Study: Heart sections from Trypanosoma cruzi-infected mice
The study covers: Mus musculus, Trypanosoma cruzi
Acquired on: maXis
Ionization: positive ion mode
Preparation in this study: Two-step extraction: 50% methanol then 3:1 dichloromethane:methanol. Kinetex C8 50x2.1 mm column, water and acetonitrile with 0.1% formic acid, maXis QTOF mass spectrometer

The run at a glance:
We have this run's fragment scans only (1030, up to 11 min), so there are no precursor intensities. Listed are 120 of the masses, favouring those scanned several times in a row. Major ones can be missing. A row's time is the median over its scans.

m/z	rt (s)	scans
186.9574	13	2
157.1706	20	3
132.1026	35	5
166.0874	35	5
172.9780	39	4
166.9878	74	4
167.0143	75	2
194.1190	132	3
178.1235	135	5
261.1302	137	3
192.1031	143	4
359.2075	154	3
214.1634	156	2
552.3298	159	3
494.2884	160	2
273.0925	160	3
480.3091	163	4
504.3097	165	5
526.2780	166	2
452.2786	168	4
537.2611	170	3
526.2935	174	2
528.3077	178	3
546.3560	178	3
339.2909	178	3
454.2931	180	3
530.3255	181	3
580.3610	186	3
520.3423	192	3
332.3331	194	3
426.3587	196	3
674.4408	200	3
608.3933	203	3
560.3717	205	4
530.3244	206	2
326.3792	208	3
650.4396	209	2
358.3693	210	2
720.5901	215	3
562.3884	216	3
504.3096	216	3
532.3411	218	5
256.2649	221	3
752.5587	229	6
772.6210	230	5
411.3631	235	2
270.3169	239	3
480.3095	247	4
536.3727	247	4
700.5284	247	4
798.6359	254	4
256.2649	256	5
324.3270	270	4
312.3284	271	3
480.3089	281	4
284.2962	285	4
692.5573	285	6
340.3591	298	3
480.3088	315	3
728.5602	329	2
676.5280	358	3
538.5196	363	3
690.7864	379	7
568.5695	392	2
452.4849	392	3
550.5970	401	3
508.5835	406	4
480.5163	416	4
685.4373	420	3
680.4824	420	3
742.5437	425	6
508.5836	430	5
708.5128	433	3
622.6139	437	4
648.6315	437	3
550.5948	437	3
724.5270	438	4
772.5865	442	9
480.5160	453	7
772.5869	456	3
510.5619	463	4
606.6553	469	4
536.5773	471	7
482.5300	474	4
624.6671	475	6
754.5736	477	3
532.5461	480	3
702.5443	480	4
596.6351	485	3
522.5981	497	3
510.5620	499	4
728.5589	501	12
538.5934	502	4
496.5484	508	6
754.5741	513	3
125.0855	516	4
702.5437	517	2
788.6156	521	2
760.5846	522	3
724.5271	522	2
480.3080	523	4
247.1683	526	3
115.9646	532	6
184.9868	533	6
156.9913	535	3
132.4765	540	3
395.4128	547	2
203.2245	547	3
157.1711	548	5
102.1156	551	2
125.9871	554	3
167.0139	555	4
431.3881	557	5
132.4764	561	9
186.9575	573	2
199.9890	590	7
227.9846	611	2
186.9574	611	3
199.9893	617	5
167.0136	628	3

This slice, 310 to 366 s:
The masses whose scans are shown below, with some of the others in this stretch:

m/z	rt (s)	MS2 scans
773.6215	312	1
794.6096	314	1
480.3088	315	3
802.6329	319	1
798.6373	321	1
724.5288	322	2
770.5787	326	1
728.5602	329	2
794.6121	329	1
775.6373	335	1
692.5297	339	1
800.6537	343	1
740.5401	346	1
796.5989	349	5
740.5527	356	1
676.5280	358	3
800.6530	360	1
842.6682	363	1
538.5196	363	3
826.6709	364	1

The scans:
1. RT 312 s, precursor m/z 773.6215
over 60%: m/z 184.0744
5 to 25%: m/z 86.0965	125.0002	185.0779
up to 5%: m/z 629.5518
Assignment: Likely the lipid SM 38:2;O3 (C43H85N2O7P, [M+H]+).
Peak formulas, by exact mass:
  86.0965 = C5H12N+

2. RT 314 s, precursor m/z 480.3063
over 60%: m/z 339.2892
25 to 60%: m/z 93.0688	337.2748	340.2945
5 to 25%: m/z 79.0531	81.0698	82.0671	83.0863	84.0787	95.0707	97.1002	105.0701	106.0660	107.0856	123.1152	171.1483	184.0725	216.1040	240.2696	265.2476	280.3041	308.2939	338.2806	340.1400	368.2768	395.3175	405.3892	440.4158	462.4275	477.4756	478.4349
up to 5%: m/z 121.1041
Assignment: Best ion formula, uncertain: C23H47NO7P+.
Peak formulas, by exact mass:
  339.2892 = C21H39O3+
  338.2806 = C17H41NO3P+
  337.2748 = C21H37O3+
  308.2939 = C20H38NO+
  240.2696 = C16H34N+
  216.1040 = C13H14NO2+
  107.0856 = C8H11+
  106.0660 = C7H8N+
  105.0701 = C8H9+
  97.1002 = C7H13+
  93.0688 = C7H9+
  83.0863 = C6H11+
  81.0698 = C6H9+
  79.0531 = C6H7+

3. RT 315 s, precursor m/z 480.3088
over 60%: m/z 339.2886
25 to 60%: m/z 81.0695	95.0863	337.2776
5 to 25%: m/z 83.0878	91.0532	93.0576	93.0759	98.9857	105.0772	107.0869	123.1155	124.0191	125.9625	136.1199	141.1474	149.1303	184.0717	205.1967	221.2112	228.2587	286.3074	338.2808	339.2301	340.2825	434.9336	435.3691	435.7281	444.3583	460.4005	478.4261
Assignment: Best ion formula, uncertain: C23H47NO7P+.
Peak formulas, by exact mass:
  340.2825 = C20H38NO3+
  339.2886 = C21H39O3+
  339.2301 = C16H36O5P+
  337.2776 = C21H37O3+
  205.1967 = C15H25+
  107.0869 = C8H11+
  98.9857 = H4O4P+
  95.0863 = C7H11+
  91.0532 = C7H7+
  81.0695 = C6H9+

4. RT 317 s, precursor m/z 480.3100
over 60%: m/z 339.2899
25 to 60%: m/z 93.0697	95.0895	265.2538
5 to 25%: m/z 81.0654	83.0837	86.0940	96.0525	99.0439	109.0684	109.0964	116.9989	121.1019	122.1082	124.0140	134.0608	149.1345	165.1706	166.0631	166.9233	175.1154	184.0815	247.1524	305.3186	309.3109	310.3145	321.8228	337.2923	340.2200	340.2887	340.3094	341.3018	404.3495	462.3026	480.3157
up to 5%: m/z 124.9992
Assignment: Level 3: LPE 18:1 | C23H46NO7P | [M+H]+. The chain is known only by its carbons and double bonds.
Peak formulas, by exact mass:
  462.3026 = C23H45NO6P+ loss of H2O
  339.2899 = C21H39O3+
  305.3186 = C22H41+
  265.2538 = C18H33O+
  134.0608 = C8H8NO+
  121.1019 = C9H13+
  99.0439 = C5H7O2+
  93.0697 = C7H9+

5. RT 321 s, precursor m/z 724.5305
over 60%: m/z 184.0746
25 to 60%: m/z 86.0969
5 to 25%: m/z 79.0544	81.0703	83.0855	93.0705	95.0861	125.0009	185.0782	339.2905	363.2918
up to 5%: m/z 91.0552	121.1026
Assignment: The ion is C41H75NO7P+.
Peak formulas, by exact mass:
  363.2918 = C23H39O3+
  339.2905 = C21H39O3+
  121.1026 = C9H13+
  95.0861 = C7H11+
  93.0705 = C7H9+
  91.0552 = C7H7+
  86.0969 = C5H12N+
  83.0855 = C6H11+
  81.0703 = C6H9+
  79.0544 = C6H7+

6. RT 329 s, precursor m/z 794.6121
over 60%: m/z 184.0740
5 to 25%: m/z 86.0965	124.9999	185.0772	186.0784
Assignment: C46H85NO7P+; most likely C46H84NO7P as [M+H]+. No structure assigned.
Peak formulas, by exact mass:
  86.0965 = C5H12N+

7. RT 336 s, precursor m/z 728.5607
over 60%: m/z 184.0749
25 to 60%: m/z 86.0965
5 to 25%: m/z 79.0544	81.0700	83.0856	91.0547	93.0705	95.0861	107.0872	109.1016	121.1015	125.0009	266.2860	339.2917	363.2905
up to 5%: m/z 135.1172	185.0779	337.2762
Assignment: Best ion formula, uncertain: C41H79NO7P+.
Peak formulas, by exact mass:
  363.2905 = C23H39O3+
  339.2917 = C21H39O3+
  337.2762 = C21H37O3+
  266.2860 = C18H36N+
  135.1172 = C10H15+
  121.1015 = C9H13+
  109.1016 = C8H13+
  107.0872 = C8H11+
  95.0861 = C7H11+
  93.0705 = C7H9+
  91.0547 = C7H7+
  86.0965 = C5H12N+
  83.0856 = C6H11+
  81.0700 = C6H9+
  79.0544 = C6H7+

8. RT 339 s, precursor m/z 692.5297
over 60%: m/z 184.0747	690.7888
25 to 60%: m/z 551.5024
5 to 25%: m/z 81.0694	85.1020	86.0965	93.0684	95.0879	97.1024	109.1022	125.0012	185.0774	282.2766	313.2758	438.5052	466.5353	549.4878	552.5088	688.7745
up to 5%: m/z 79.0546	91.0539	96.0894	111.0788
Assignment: Low-mass fragments fit 109.1022 C8H13+, 97.1024 C7H13+, 86.0965 C5H12N+, 85.1020 C6H13+.

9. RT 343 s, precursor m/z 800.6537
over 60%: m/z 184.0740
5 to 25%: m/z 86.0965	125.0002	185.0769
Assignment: Lipid: PC O-38:2 (C46H90NO7P, [M+H]+).
Peak formulas, by exact mass:
  86.0965 = C5H12N+

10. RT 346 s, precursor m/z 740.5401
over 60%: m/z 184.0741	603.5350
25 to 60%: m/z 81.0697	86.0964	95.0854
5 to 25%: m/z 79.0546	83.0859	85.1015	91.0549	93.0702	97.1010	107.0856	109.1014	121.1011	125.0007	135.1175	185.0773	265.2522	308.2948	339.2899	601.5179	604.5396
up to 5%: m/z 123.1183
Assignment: Low-mass fragments fit 135.1175 C10H15+, 109.1014 C8H13+, 97.1010 C7H13+, 93.0702 C7H9+, 91.0549 C7H7+, 86.0964 C5H12N+, 85.1015 C6H13+, 83.0859 C6H11+, 79.0546 C6H7+. Candidate ion formulas, none certain: C38H79NO10P+, score 0.09.

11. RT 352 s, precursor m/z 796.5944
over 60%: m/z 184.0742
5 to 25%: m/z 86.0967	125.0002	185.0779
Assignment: Tentatively the lipid PC 33:1;O2 (C41H80NO10P, [M+NH4]+). What was isolated is the M+1 isotope of that ion.

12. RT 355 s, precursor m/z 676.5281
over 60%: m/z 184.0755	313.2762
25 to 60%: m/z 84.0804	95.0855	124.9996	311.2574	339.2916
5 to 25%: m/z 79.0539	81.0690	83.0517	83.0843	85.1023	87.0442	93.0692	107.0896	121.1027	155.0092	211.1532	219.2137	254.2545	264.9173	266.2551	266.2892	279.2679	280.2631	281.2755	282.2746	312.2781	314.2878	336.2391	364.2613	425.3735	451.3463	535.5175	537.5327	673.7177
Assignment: Lipid: PC O-29:1 (C37H74NO7P, [M+H]+). Sum composition; the individual chains are not resolved.
Peak formulas, by exact mass:
  339.2916 = C21H39O3+
  314.2878 = C22H36N+
  313.2762 = C19H37O3+
  311.2574 = C19H35O3+
  280.2631 = C18H34NO+
  279.2679 = C19H35O+
  121.1027 = C9H13+
  95.0855 = C7H11+
  93.0692 = C7H9+
  87.0442 = C4H7O2+
  85.1023 = C6H13+
  84.0804 = C5H10N+
  83.0843 = C6H11+
  81.0690 = C6H9+
  79.0539 = C6H7+

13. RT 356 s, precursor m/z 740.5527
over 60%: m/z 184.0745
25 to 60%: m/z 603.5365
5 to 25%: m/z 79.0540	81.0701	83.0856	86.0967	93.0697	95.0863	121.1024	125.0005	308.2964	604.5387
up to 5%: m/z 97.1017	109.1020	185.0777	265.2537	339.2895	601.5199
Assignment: Best ion formula, uncertain: C42H79NO7P+. This scan alone may not settle the call.
Peak formulas, by exact mass:
  603.5365 = C39H71O4+
  601.5199 = C39H69O4+
  339.2895 = C21H39O3+
  308.2964 = C20H38NO+
  265.2537 = C18H33O+
  121.1024 = C9H13+
  109.1020 = C8H13+
  97.1017 = C7H13+
  95.0863 = C7H11+
  93.0697 = C7H9+
  86.0967 = C5H12N+
  83.0856 = C6H11+
  81.0701 = C6H9+
  79.0540 = C6H7+

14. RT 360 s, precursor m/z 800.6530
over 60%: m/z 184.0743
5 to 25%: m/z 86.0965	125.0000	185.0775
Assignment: Level 3: PC O-38:2 | C46H90NO7P | [M+H]+. Sum composition; the individual chains are not resolved.
Peak formulas, by exact mass:
  86.0965 = C5H12N+

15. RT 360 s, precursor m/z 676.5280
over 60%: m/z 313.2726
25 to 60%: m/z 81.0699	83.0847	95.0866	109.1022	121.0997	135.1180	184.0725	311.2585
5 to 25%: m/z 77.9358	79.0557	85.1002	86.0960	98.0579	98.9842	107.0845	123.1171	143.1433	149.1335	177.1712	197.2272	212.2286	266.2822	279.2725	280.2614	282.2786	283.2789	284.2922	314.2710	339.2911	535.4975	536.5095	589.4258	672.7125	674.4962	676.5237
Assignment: Likely the lipid PE O-32:1 (C37H74NO7P, [M+H]+).
Peak formulas, by exact mass:
  676.5237 = precursor
  589.4258 = C32H62O7P+ loss of C5H13N
  339.2911 = C21H39O3+
  314.2710 = C18H36NO3+
  313.2726 = C19H37O3+
  311.2585 = C19H35O3+
  282.2786 = C18H36NO+
  197.2272 = C14H29+
  149.1335 = C11H17+
  143.1433 = C9H19O+
  135.1180 = C10H15+
  123.1171 = C9H15+
  109.1022 = C8H13+
  107.0845 = C8H11+
  98.9842 = H4O4P+
  95.0866 = C7H11+
  86.0960 = C5H12N+
  85.1002 = C6H13+
  83.0847 = C6H11+
  81.0699 = C6H9+
  79.0557 = C6H7+

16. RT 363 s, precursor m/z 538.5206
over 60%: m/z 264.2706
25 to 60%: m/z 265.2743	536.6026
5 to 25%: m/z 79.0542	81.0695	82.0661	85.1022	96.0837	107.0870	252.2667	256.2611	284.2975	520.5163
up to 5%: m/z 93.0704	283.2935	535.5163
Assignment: Level 3: Cer 18:1;O2/16:0 | C34H67NO3 | [M+H]+. Double-bond positions are not determined.
Peak formulas, by exact mass:
  284.2975 = C18H38NO+
  264.2706 = C18H34N+
  107.0870 = C8H11+
  93.0704 = C7H9+
  85.1022 = C6H13+
  82.0661 = C5H8N+
  81.0695 = C6H9+
  79.0542 = C6H7+

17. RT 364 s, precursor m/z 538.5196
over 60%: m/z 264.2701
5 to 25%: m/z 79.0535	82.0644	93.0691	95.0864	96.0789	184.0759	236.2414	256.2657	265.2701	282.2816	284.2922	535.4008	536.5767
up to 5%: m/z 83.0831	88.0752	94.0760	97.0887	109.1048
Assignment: ceramide; Cer 18:1;O2/16:0; C34H67NO3; [M+H]+. Double-bond positions are not determined.
Peak formulas, by exact mass:
  282.2816 = C18H36NO+
  264.2701 = C18H34N+
  256.2657 = C16H34NO+
  95.0864 = C7H11+
  93.0691 = C7H9+
  88.0752 = C4H10NO+
  82.0644 = C5H8N+
  79.0535 = C6H7+

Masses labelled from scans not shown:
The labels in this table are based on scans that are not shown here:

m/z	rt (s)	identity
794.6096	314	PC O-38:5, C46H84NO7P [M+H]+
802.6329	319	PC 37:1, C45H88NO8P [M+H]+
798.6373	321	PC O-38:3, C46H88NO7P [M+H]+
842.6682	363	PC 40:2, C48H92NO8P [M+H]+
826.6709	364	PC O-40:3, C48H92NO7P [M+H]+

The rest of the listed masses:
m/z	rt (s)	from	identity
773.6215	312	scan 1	likely SM 38:2;O3, C43H85N2O7P [M+H]+
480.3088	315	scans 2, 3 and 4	LPE 18:1, C23H46NO7P [M+H]+
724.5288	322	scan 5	C41H75NO7P+
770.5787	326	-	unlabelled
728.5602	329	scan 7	tentatively C41H79NO7P+
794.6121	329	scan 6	probably C46H84NO7P [M+H]+
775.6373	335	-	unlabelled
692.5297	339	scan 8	unlabelled
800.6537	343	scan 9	PC O-38:2, C46H90NO7P [M+H]+
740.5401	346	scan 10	unlabelled
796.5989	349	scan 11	perhaps an isotope peak of C41H84N2O10P+
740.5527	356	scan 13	tentatively C42H79NO7P+
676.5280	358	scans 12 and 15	PC O-29:1, C37H74NO7P [M+H]+
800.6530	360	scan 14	PC O-38:2, C46H90NO7P [M+H]+
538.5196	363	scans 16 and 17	Cer 18:1;O2/16:0, C34H67NO3 [M+H]+